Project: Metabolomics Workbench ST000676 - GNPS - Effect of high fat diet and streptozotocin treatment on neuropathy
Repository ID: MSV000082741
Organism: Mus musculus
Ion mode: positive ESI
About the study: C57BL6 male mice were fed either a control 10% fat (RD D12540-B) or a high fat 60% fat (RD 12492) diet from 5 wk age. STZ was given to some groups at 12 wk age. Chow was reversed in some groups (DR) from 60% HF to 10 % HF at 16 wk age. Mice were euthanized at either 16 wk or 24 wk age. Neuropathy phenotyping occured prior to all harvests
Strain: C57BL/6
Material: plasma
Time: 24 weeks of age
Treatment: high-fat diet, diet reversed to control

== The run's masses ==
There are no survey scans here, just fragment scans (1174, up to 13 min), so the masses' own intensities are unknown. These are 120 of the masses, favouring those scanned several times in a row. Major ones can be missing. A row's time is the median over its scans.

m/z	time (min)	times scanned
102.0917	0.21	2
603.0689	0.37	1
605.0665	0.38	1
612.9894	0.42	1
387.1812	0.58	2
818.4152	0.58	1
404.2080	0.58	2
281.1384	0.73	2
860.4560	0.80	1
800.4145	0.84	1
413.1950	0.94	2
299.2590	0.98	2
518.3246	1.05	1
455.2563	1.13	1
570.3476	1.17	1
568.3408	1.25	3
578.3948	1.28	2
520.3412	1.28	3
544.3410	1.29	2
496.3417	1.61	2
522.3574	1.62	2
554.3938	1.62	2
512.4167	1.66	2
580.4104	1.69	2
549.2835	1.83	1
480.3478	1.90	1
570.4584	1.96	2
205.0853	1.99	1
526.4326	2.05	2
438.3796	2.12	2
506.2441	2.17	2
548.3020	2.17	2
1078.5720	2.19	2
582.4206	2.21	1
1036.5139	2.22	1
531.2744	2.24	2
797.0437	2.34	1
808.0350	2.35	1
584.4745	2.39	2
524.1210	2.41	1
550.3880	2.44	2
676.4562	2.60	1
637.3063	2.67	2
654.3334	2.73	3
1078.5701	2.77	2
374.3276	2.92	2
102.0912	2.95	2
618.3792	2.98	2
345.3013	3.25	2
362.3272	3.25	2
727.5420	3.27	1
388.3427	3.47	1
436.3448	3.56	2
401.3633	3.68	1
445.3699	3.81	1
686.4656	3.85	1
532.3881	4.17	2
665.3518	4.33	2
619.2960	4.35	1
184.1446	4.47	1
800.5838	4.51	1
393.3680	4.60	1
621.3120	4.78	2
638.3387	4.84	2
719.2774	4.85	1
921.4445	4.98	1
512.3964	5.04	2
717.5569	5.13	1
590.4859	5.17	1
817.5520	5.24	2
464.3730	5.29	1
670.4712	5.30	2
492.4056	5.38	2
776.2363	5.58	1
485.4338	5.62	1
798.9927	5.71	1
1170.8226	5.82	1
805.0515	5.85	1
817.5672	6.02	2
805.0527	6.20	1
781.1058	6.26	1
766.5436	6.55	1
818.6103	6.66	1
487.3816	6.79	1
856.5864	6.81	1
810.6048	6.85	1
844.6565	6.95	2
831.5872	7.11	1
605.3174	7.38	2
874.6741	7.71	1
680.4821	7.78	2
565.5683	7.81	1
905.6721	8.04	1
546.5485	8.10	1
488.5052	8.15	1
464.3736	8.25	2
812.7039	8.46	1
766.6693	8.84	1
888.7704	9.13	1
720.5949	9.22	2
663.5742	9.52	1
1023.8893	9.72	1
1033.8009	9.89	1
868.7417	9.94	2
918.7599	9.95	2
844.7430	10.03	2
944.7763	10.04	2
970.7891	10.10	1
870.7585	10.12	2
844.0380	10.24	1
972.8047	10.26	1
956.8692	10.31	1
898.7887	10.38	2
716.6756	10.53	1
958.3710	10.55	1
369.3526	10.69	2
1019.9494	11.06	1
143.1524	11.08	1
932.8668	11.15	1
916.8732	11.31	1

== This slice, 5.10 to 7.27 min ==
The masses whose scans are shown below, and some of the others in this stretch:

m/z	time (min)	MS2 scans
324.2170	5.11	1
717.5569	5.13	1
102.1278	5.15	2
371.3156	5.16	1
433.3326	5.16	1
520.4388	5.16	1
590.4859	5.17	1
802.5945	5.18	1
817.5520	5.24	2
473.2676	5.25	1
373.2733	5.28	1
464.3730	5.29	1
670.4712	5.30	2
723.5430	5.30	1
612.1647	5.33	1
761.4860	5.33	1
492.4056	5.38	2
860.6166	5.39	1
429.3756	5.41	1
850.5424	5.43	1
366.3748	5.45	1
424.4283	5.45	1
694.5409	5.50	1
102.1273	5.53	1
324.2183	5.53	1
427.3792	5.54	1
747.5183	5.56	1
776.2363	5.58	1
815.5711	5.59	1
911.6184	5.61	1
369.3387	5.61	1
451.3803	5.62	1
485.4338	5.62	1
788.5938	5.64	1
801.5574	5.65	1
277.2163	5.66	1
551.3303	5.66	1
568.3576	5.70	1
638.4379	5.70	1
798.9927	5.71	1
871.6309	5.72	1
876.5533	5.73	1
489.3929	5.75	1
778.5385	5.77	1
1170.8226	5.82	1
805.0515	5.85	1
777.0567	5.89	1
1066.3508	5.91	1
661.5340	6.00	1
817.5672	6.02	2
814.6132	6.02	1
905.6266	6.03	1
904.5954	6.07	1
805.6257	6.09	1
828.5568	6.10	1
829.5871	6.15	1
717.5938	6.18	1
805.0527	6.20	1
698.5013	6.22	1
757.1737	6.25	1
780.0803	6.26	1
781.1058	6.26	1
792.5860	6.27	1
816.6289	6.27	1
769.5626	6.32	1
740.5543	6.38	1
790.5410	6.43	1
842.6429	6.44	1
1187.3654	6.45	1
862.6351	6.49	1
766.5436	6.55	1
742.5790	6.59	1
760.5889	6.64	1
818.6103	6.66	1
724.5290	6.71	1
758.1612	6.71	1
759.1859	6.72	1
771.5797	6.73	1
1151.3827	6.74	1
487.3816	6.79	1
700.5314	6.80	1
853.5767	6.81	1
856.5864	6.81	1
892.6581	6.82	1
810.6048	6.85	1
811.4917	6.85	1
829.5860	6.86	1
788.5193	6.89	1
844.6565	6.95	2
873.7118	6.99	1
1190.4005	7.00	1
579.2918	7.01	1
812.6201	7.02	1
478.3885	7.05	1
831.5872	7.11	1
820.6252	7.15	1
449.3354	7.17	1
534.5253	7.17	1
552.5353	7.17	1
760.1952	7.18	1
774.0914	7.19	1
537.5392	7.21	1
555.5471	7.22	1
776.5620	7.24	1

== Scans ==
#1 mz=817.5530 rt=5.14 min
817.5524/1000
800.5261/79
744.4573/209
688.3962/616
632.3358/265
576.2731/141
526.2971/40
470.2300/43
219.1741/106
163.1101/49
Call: Best ion formula, uncertain: C48H73N4O7+. A better scan would help confirm this. (p = 0.63).
Peak assignments:
  219.1741 C15H23O+
  526.2971 C34H40NO4+
  576.2731 C32H38N3O7+
  632.3358 C36H46N3O7+
  688.3962 C40H54N3O7+
  744.4573 C44H62N3O7+ loss of C4H11N
  817.5524 precursor

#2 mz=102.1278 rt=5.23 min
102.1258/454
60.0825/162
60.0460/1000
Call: Best ion formula, uncertain: C6H16N+. Some main peaks are unassigned, so the spectrum may be mixed.

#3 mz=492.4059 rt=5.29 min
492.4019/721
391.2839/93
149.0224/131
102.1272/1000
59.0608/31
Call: Best ion formula, uncertain: C30H54NO4+. (p = 0.75).
Peak assignments:
  102.1272 C6H16N+
  149.0224 C8H5O3+
  391.2839 C24H39O4+
  492.4019 precursor

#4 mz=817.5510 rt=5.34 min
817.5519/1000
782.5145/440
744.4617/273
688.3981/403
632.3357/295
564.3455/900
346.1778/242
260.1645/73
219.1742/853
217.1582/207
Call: Likely formula C48H69N3O7 ([M+NH4]+, ion C48H73N4O7+). (p = 0.74).
Peak assignments:
  217.1582 C15H21O+
  219.1742 C15H23O+
  260.1645 C16H22NO2+
  564.3455 C33H46N3O5+
  632.3357 C36H46N3O7+
  688.3981 C40H54N3O7+
  744.4617 C44H62N3O7+ loss of C4H11N
  782.5145 C48H68N3O6+ loss of H2O + NH3
  817.5519 precursor
Possible structures for C48H69N3O7 [M+NH4]+ (probability):
  CC(C)(C)c1cc(Cn2c(=O)n(Cc3cc(C(C)(C)C)c(O)c(C(C)(C)C)c3)c(=O)n(C(O)c3cc(C(C)(C)C)c(O)c(C(C)(C)C)c3)c2=O)cc(C(C)(C)C)c1O (in silico): 12%
  CC(C)(C)c1cc(Cn2c(=O)n(Cc3cc(C(C)(C)C)c(O)c(C(C)(C)C)c3)c(=O)n(Cc3cc(C(C)(C)C)c(O)c(C(C)(C)CO)c3)c2=O)cc(C(C)(C)C)c1O (in silico): 4%
  not listed: 84%

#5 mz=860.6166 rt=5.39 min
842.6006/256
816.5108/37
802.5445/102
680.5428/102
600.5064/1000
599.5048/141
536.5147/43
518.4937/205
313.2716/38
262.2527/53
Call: A weak lead: Hex2Cer 34:2;O2, C46H85NO13, [M+H]+. (p = 0.55).
Peak assignments:
  262.2527 C18H32N+
  518.4937 C34H64NO2+
  600.5064 C39H68O4+•
  680.5428 C40H74NO7+
  802.5445 C43H78O13+•
  842.6006 C46H84NO12+ loss of H2O

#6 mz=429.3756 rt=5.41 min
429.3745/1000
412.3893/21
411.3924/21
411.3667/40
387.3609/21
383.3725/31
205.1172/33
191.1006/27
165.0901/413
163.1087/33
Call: Best ion formula, uncertain: C29H49O2+. (p = 0.52).
Peak assignments:
  165.0901 C10H13O2+
  387.3609 C27H47O+ loss of C2H2O
  429.3745 precursor

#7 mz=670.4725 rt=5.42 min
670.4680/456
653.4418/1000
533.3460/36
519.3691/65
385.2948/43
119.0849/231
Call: Likely formula C40H60O7 ([M+NH4]+, ion C40H64NO7+). (p = 0.78).
Peak assignments:
  119.0849 C9H11+
  385.2948 C22H41O5+
  519.3691 C31H51O6+
  653.4418 C40H61O7+ loss of NH3
  670.4680 precursor

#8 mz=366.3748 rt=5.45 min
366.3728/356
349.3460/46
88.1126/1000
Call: Tentatively N-pentylnonadec-9-enamide, CCCCCCCCCC=CCCCCCCCC(=O)NCCCCC or a related isomer (C24H47NO, [M+H]+). (p = 0.51).
Peak assignments:
  88.1126 C5H14N+
  349.3460 C24H45O+ loss of NH3
  366.3728 precursor
Possible structures for C24H47NO [M+H]+ (probability):
  N-pentylnonadec-9-enamide, CCCCCCCCCC=CCCCCCCCC(=O)NCCCCC: 16%
  not listed: 84%

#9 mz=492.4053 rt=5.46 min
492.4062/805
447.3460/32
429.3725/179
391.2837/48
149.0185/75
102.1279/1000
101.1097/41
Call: Best ion formula, uncertain: C30H54NO4+. (p = 0.78).
Peak assignments:
  102.1279 C6H16N+
  391.2837 C24H39O4+
  429.3725 C29H49O2+ loss of CH5NO2
  492.4062 precursor

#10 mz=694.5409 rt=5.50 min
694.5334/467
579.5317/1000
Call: Ion formula C37H77NO8P+; adduct and structure open. A better scan would help confirm this.

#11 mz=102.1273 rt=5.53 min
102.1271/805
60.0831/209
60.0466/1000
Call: Best ion formula, uncertain: C6H16N+.

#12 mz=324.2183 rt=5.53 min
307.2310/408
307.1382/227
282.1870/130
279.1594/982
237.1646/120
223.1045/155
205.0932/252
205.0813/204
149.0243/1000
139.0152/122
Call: Best ion formula, uncertain: C18H30NO4+. A better scan would help confirm this.

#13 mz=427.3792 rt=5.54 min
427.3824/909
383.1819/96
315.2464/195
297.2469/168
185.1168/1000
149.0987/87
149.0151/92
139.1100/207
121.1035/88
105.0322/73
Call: Tentative formulas, best first: C26H51O4+ 0.39.

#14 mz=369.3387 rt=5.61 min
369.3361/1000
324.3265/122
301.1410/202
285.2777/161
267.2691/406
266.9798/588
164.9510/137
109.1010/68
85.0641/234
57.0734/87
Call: Best ion formula, uncertain: C23H45O3+. A better scan would help confirm this.

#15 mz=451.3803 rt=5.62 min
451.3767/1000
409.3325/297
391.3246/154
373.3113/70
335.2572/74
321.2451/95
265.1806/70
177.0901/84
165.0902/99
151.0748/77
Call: Precursor loses C3H6 to 409.3325.

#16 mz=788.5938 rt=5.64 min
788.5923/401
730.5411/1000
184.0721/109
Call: Best ion formula, uncertain: C42H83N3O8P+. (p = 0.58).
Peak assignments:
  730.5411 C40H77NO8P+ loss of C2H6N2
  788.5923 precursor
Possible structures for C42H82N3O8P [M+H]+ (probability):
  CCCCCCCCCCCCCCCC(=O)OCC(COP(=O)([O-])OCC[N+](C)(C)C)OC(=O)CCCCCCCCCCCCC1(CCCC)N=N1: 14%
  CCCCCCCCCCCCCCCCCC(=O)OCC(COP(=O)([O-])OCC[N+](C)(C)C)OC(=O)CCCCCCCCCCC1(CCCC)N=N1: 5%
  CCCCCCCCCCCCCCCCCC(=O)OCC(COP(=O)([O-])OCC[N+](C)(C)C)OC(=O)CCCCC1(CCCCCCCCCC)N=N1: 3%
  not listed: 78%

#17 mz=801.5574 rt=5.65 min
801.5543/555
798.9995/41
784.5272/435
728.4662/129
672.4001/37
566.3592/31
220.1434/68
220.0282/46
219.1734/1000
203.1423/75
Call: [M+NH4]+ of C48H69N3O6; best candidate, uncertain: Irganox 3114, CC(C)(C)c1cc(Cn2c(=O)n(Cc3cc(C(C)(C)C)c(O)c(C(C)(C)C)c3)c(=O)n(Cc3cc(C(C)(C)C)c(O)c(C(C)(C)C)c3)c2=O)cc(C(C)(C)C)c1O. (p = 0.66).
Peak assignments:
  203.1423 C14H19O+
  219.1734 C15H23O+
  220.1434 C12H18N3O+
  728.4662 C44H62N3O6+ loss of C4H11N
  784.5272 C48H70N3O6+ loss of NH3
  801.5543 precursor
Possible structures for C48H69N3O6 [M+NH4]+ (probability):
  Irganox 3114, CC(C)(C)c1cc(Cn2c(=O)n(Cc3cc(C(C)(C)C)c(O)c(C(C)(C)C)c3)c(=O)n(Cc3cc(C(C)(C)C)c(O)c(C(C)(C)C)c3)c2=O)cc(C(C)(C)C)c1O: 66%
  not listed: 34%

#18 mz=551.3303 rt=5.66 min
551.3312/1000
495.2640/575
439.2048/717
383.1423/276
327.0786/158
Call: [M+H]+ of C34H47O4P; best candidate, uncertain: bis(2,4-ditert-butylphenyl) phenyl phosphate, CC(C)(C)c1ccc(OP(=O)(Oc2ccccc2)Oc2ccc(C(C)(C)C)cc2C(C)(C)C)c(C(C)(C)C)c1. (p = 0.55). Likely class: Organic phosphoric acids and derivatives.
Peak assignments:
  327.0786 C18H16O4P+
  383.1423 C22H24O4P+
  439.2048 C26H32O4P+
  495.2640 C30H40O4P+ loss of C4H8
  551.3312 precursor
Possible structures for C34H47O4P [M+H]+ (probability):
  bis(2,4-ditert-butylphenyl) phenyl phosphate, CC(C)(C)c1ccc(OP(=O)(Oc2ccccc2)Oc2ccc(C(C)(C)C)cc2C(C)(C)C)c(C(C)(C)C)c1: 55%
  not listed: 45%

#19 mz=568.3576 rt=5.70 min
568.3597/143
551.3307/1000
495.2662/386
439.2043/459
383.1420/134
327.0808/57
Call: Appears at about the same time as scan 18, and the two masses fit one molecule, C34H47O4P, as [M+H]+ there and [M+NH4]+ here. The ion is then C34H51NO4P+.
Peak assignments:
  383.1420 C22H24O4P+
  439.2043 C26H32O4P+
  495.2662 C30H40O4P+ loss of C4H11N
  551.3307 C34H48O4P+ loss of NH3
  568.3597 precursor
Possible structures for C34H47O4P [M+NH4]+ (probability):
  bis(2,4-ditert-butylphenyl) phenyl phosphate, CC(C)(C)c1ccc(OP(=O)(Oc2ccccc2)Oc2ccc(C(C)(C)C)cc2C(C)(C)C)c(C(C)(C)C)c1: 22%
  CC(C)(C)c1ccc(OP(=O)(Oc2ccc(C(C)(C)C)cc2)Oc2ccc(C(C)(C)C)cc2C(C)(C)C)cc1 (in silico): 12%
  not listed: 66%

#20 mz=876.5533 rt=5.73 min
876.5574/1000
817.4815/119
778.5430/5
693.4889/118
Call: Likely the lipid PC 42:10 (C50H80NO8P, [M+Na]+). A better scan would help confirm this. (p = 0.84).
Peak assignments:
  817.4815 C47H71NaO8P+ loss of C3H9N
  876.5574 precursor

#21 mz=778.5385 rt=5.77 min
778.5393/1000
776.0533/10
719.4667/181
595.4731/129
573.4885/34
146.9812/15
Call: Best ion formula, uncertain: C42H78NNaO8P+.

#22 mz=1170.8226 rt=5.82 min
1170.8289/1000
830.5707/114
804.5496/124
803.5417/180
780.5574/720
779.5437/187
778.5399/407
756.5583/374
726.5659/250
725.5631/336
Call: Best ion formula, uncertain: C61H108N11O11+. Another ion of the same compound would help confirm this. (p = 0.65)

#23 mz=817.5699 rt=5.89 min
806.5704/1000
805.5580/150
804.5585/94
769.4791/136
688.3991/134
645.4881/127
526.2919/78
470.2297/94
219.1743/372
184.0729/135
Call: Best ion formula, uncertain: C43H82N2O10P+. Another ion of the same compound would help confirm this.

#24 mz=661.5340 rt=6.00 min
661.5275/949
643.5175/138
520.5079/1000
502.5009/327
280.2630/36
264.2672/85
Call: A weak lead: PE-Cer 34:1;O2, C36H73N2O6P, [M+H]+. A better scan would help confirm this. (p = 0.54).
Peak assignments:
  264.2672 C18H34N+
  502.5009 C34H64NO+
  520.5079 C34H66NO2+
  643.5175 C36H72N2O5P+ loss of H2O
  661.5275 precursor

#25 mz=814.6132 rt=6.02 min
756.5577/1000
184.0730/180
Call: Best ion formula, uncertain: C47H86NNaO6P+. Another ion of the same compound would help confirm this.

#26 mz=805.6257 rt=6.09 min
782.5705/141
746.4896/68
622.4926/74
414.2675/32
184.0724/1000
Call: Likely formula C47H85N2O6P ([M+H]+, ion C47H86N2O6P+). A better scan would help confirm this. (p = 0.83).
Peak assignments:
  184.0724 C5H15NO4P+
  622.4926 C37H69NO4P+

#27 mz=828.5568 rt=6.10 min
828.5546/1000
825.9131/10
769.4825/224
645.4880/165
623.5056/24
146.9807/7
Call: Ion formula C46H80NNaO8P+; adduct and structure open. Another ion of the same compound would help confirm this.

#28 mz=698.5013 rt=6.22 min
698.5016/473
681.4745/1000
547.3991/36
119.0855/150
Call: Best ion formula, uncertain: C42H68NO7+. (p = 0.58).
Peak assignments:
  119.0855 C9H11+
  681.4745 C42H65O7+ loss of NH3
  698.5016 precursor
Possible structures for C42H64O7 [M+NH4]+ (probability):
  CCCCCCCCCCCCCCCCCC(=O)OCC(O)C1OC(c2ccc(C)c(C)c2)OC2COC(c3ccc(C)c(C)c3)OC21: 14%
  not listed: 86%

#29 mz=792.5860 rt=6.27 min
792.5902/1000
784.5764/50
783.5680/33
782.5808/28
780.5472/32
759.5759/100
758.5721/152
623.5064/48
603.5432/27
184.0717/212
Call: Likely the lipid PC O-38:6 (C46H82NO7P, [M+H]+).

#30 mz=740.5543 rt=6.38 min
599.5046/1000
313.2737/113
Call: Likely the lipid PC O-32:1 (C40H80NO7P, [M+Na]+). Another ion of the same compound would help confirm this. (p = 0.75).
Peak assignments:
  313.2737 C19H37O3+
  599.5046 C39H67O4+

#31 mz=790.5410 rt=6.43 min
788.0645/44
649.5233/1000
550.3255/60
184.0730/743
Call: Best ion formula, uncertain: C45H77NO8P+.

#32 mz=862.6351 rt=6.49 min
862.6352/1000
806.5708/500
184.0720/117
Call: Best ion formula, uncertain: C47H91NO10P+. The selected precursor is its M+2 isotope peak.

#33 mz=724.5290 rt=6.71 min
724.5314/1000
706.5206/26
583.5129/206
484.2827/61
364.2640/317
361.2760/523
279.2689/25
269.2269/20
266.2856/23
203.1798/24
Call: A weak lead: PE O-36:5, C41H74NO7P, [M+H]+. (p = 0.59).
Peak assignments:
  203.1798 C15H23+
  266.2856 C18H36N+
  279.2689 C19H35O+
  364.2640 C25H34NO+
  484.2827 C25H43NO6P+
  706.5206 C41H73NO6P+ loss of H2O
  724.5314 precursor

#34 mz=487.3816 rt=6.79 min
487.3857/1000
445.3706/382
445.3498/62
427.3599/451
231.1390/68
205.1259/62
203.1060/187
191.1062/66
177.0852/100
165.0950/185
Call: Precursor loses C2H2O to 445.3706, C2H4O2 to 427.3599. Tentative formulas, best first: C28H55O4S+ 0.18.

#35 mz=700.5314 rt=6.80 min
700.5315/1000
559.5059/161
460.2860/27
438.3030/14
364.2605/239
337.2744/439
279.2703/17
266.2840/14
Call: A weak lead: PE O-34:3, C39H74NO7P, [M+H]+. (p = 0.58).
Peak assignments:
  337.2744 C21H37O3+
  559.5059 C37H67O3+
  700.5315 precursor

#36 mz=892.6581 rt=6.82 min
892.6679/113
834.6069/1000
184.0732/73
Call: Likely formula C48H93NO11S ([M+H]+, ion C48H94NO11S+). A better scan would help confirm this. (p = 0.80).
Peak assignments:
  834.6069 C45H88NO10S+ loss of C3H6O

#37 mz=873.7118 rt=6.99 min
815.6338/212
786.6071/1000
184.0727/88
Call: Likely formula C49H94NO8P ([M+NH4]+, ion C49H98N2O8P+). (p = 0.86).
Peak assignments:
  184.0727 C5H15NO4P+

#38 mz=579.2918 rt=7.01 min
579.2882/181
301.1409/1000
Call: Best ion formula, uncertain: C32H44NaO8+. A better scan would help confirm this. (p = 0.80)

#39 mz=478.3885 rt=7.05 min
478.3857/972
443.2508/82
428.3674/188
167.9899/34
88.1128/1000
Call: Best ion formula, uncertain: C29H52NO4+. (p = 0.59).
Peak assignments:
  88.1128 C5H14N+
  478.3857 precursor

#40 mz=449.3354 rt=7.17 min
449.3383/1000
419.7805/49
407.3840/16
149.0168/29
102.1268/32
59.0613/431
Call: Fragments with one fitting formula: 102.1268 C6H16N+, 59.0613 C2H7N2+.

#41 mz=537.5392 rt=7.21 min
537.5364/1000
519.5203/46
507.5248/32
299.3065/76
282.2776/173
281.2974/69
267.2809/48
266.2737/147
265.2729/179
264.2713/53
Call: Likely formula C34H68N2O2 ([M+H]+, ion C34H69N2O2+).

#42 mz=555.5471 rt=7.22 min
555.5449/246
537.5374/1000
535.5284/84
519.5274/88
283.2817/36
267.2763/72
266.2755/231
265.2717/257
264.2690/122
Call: Best ion formula, uncertain: C34H71N2O3+. Another ion of the same compound would help confirm this. (p = 0.82).
Peak assignments:
  264.2690 C18H34N+
  519.5274 C34H67N2O+ loss of 2 H2O
  537.5374 C34H69N2O2+ loss of H2O
  555.5449 precursor

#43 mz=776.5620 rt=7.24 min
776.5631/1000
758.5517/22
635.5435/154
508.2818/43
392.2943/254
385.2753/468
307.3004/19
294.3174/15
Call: A weak lead: PE O-40:7, C45H78NO7P, [M+H]+. (p = 0.51).
Peak assignments:
  307.3004 C21H39O+
  508.2818 C27H43NO6P+
  635.5435 C43H71O3+
  758.5517 C45H77NO6P+ loss of H2O
  776.5631 precursor

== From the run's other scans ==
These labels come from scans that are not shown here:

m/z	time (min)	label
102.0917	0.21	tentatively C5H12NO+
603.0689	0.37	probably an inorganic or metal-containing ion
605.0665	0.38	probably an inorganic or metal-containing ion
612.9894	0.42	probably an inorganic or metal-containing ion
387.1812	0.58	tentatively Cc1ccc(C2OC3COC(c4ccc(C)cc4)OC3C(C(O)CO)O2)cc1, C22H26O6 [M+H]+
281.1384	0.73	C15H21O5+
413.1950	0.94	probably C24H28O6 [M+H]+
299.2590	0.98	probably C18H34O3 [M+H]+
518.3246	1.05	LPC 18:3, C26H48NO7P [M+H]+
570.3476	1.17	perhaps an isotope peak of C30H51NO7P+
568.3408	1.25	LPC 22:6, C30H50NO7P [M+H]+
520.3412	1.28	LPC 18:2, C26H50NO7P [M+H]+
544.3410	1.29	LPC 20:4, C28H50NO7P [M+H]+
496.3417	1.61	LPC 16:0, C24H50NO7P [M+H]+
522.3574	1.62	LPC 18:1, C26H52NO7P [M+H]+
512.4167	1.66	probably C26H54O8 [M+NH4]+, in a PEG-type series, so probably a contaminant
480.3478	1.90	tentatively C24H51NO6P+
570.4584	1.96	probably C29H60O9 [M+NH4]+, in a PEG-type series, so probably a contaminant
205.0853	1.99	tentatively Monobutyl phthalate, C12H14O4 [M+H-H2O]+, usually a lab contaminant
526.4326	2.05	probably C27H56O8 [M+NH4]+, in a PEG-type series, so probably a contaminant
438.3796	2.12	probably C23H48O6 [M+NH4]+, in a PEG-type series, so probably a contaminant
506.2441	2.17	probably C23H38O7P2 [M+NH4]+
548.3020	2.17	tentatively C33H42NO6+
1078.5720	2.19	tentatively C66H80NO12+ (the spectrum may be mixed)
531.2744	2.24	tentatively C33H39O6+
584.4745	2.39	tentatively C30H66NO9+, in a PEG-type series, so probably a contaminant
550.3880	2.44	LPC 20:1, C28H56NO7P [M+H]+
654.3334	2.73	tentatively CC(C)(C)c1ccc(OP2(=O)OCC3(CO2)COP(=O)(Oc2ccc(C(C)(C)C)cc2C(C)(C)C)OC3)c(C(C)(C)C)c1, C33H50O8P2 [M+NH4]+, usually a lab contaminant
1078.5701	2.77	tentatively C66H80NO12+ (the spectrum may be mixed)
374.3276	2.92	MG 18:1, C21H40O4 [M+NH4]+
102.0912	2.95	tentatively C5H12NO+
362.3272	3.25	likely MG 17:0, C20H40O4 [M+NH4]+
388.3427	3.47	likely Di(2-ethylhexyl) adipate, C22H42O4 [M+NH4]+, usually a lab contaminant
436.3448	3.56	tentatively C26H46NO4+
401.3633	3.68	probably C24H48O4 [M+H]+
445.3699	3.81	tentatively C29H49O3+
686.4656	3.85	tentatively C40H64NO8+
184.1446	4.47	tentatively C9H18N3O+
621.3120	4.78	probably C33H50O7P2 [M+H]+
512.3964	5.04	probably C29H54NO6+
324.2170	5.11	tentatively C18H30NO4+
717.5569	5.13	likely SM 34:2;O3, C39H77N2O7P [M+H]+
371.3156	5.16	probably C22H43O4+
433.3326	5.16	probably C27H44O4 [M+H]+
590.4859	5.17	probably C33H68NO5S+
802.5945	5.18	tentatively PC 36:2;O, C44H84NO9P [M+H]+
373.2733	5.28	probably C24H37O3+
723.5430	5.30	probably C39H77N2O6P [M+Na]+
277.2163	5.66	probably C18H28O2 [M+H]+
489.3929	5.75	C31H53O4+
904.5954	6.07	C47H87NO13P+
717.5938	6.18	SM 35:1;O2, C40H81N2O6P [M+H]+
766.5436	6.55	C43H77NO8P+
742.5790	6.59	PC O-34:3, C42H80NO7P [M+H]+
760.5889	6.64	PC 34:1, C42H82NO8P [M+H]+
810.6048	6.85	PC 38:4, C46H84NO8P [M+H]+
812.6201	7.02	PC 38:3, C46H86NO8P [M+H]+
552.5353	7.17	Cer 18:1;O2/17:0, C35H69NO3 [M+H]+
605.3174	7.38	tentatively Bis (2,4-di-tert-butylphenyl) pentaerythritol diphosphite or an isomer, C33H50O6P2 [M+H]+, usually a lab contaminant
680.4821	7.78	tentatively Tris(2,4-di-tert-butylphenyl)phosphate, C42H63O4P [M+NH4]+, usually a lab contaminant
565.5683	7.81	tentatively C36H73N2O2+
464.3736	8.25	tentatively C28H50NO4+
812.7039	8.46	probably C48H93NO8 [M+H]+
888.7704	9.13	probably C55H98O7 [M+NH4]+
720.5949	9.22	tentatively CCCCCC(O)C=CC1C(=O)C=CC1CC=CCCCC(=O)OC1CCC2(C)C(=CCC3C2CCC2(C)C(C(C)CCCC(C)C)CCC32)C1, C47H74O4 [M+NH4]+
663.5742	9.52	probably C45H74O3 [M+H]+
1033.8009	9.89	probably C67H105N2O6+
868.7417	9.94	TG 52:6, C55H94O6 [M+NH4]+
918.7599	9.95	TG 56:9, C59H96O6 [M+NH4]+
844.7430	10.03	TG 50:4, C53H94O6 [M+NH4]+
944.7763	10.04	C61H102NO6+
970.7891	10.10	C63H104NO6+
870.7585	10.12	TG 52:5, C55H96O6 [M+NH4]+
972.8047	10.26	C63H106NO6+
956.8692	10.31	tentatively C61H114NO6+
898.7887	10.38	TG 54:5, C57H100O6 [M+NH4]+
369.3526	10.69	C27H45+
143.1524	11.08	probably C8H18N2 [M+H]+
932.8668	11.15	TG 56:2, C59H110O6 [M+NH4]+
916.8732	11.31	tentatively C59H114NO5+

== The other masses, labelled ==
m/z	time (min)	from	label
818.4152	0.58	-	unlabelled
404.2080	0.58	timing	probably [M+NH4]+ of the molecule that gives 387.1812 (C22H26O6)
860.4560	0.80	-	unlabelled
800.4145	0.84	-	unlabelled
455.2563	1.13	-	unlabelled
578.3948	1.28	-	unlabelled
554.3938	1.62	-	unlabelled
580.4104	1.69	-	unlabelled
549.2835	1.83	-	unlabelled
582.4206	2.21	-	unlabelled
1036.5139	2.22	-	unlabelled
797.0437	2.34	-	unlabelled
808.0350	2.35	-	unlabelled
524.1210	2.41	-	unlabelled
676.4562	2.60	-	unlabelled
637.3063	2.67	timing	probably [M+H]+ of the molecule that gives 654.3334 (C33H50O8P2), usually a lab contaminant
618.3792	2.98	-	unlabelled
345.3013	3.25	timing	probably [M+H]+ of the molecule that gives 362.3272 (likely MG 17:0)
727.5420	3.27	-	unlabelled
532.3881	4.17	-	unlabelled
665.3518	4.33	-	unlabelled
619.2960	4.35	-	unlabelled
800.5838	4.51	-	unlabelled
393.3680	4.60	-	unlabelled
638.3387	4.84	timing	probably [M+NH4]+ of the molecule that gives 621.3120 (C33H50O7P2)
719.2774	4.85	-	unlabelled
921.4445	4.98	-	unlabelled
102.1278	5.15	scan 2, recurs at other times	tentatively C6H16N+ (the spectrum may be mixed) (perhaps background, or a peak's tail)
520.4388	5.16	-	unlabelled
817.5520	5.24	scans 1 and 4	probably C48H69N3O7 [M+NH4]+
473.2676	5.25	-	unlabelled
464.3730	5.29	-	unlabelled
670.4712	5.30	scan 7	probably C40H60O7 [M+NH4]+
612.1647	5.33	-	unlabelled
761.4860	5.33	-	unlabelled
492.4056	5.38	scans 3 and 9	tentatively C30H54NO4+
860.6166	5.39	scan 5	tentatively Hex2Cer 34:2;O2, C46H85NO13 [M+H]+
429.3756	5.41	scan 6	tentatively C29H49O2+
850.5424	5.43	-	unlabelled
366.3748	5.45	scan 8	tentatively N-pentylnonadec-9-enamide or an isomer, C24H47NO [M+H]+
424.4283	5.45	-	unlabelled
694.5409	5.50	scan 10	probably C37H77NO8P+
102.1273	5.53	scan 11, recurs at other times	tentatively C6H16N+ (perhaps background, or a peak's tail)
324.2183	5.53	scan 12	tentatively C18H30NO4+
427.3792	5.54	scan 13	unlabelled
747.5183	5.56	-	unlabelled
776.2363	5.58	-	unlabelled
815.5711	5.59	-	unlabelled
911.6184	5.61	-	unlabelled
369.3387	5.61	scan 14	tentatively C23H45O3+
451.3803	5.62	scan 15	unlabelled
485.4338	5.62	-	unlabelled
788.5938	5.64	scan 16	tentatively C42H83N3O8P+
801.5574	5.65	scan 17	tentatively Irganox 3114, C48H69N3O6 [M+NH4]+, usually a lab contaminant
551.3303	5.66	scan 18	tentatively bis(2,4-ditert-butylphenyl) phenyl phosphate, C34H47O4P [M+H]+, usually a lab contaminant
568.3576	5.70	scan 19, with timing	probably [M+NH4]+ of the molecule that gives 551.3303 (tentatively bis(2,4-ditert-butylphenyl) phenyl phosphate), usually a lab contaminant
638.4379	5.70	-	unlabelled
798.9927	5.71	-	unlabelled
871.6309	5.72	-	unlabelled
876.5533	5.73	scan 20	likely PC 42:10, C50H80NO8P [M+Na]+
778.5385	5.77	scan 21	tentatively C42H78NNaO8P+
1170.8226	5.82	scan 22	tentatively C61H108N11O11+
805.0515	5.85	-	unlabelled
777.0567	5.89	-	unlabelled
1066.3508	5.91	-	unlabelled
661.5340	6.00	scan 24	tentatively PE-Cer 34:1;O2, C36H73N2O6P [M+H]+
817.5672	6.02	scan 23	tentatively C43H82N2O10P+
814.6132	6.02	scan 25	tentatively C47H86NNaO6P+
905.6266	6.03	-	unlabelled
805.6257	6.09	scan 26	probably C47H85N2O6P [M+H]+
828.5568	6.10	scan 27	probably C46H80NNaO8P+
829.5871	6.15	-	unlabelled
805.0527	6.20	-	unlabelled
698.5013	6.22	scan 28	tentatively C42H68NO7+
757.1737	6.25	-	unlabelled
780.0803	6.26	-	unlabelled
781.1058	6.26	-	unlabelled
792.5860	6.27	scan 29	likely PC O-38:6, C46H82NO7P [M+H]+
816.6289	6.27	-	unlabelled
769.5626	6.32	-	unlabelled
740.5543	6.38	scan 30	likely PC O-32:1, C40H80NO7P [M+Na]+
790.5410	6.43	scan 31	tentatively C45H77NO8P+
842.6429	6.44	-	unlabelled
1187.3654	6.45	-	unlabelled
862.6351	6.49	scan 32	perhaps an isotope peak of C47H91NO10P+
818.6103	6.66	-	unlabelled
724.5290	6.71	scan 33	tentatively PE O-36:5, C41H74NO7P [M+H]+
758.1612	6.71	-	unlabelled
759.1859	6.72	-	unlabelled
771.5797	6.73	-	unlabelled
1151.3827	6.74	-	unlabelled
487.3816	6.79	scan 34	unlabelled
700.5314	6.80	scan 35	tentatively PE O-34:3, C39H74NO7P [M+H]+
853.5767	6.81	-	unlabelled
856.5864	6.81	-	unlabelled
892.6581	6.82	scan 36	probably C48H93NO11S [M+H]+
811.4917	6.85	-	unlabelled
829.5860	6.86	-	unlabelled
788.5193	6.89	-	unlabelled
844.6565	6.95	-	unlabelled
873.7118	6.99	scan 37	probably C49H94NO8P [M+NH4]+
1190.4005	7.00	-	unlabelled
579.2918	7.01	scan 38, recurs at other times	tentatively C32H44NaO8+ (perhaps background, or a peak's tail)
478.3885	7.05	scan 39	tentatively C29H52NO4+
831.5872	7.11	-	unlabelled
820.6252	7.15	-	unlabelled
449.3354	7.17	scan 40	unlabelled
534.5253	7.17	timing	probably [M+H-H2O]+ of the molecule that gives 552.5353 (Cer 18:1;O2/17:0)
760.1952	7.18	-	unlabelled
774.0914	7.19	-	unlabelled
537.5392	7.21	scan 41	probably C34H68N2O2 [M+H]+
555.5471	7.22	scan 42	tentatively C34H71N2O3+
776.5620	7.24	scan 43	tentatively PE O-40:7, C45H78NO7P [M+H]+
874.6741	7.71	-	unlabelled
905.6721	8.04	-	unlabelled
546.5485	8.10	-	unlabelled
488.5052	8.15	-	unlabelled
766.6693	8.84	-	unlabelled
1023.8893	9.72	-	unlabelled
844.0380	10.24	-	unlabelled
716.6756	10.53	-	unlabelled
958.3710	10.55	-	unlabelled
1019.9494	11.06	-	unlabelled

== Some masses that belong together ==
- At 0.58 min, 2 masses probably come from one molecule, tentatively Cc1ccc(C2OC3COC(c4ccc(C)cc4)OC3C(C(O)CO)O2)cc1 (C22H26O6): 387.1812 [M+H]+ and 404.2080 [M+NH4]+.
- At 2.73 min, 2 masses probably come from one molecule, tentatively CC(C)(C)c1ccc(OP2(=O)OCC3(CO2)COP(=O)(Oc2ccc(C(C)(C)C)cc2C(C)(C)C)OC3)c(C(C)(C)C)c1 (C33H50O8P2), usually a lab contaminant: 654.3334 [M+NH4]+ and 637.3063 [M+H]+.
- At 3.25 min, 2 masses probably come from one molecule, likely MG 17:0 (C20H40O4): 362.3272 [M+NH4]+ and 345.3013 [M+H]+.
- At 4.78 min, 2 masses probably come from one molecule, C33H50O7P2: 621.3120 [M+H]+ and 638.3387 [M+NH4]+.
- At 5.66 min, 2 masses probably come from one molecule, tentatively bis(2,4-ditert-butylphenyl) phenyl phosphate (C34H47O4P), usually a lab contaminant: 551.3303 [M+H]+ and 568.3576 [M+NH4]+.
- At 7.17 min, 2 masses probably come from one molecule, Cer 18:1;O2/17:0 (C35H69NO3): 552.5353 [M+H]+ and 534.5253 [M+H-H2O]+.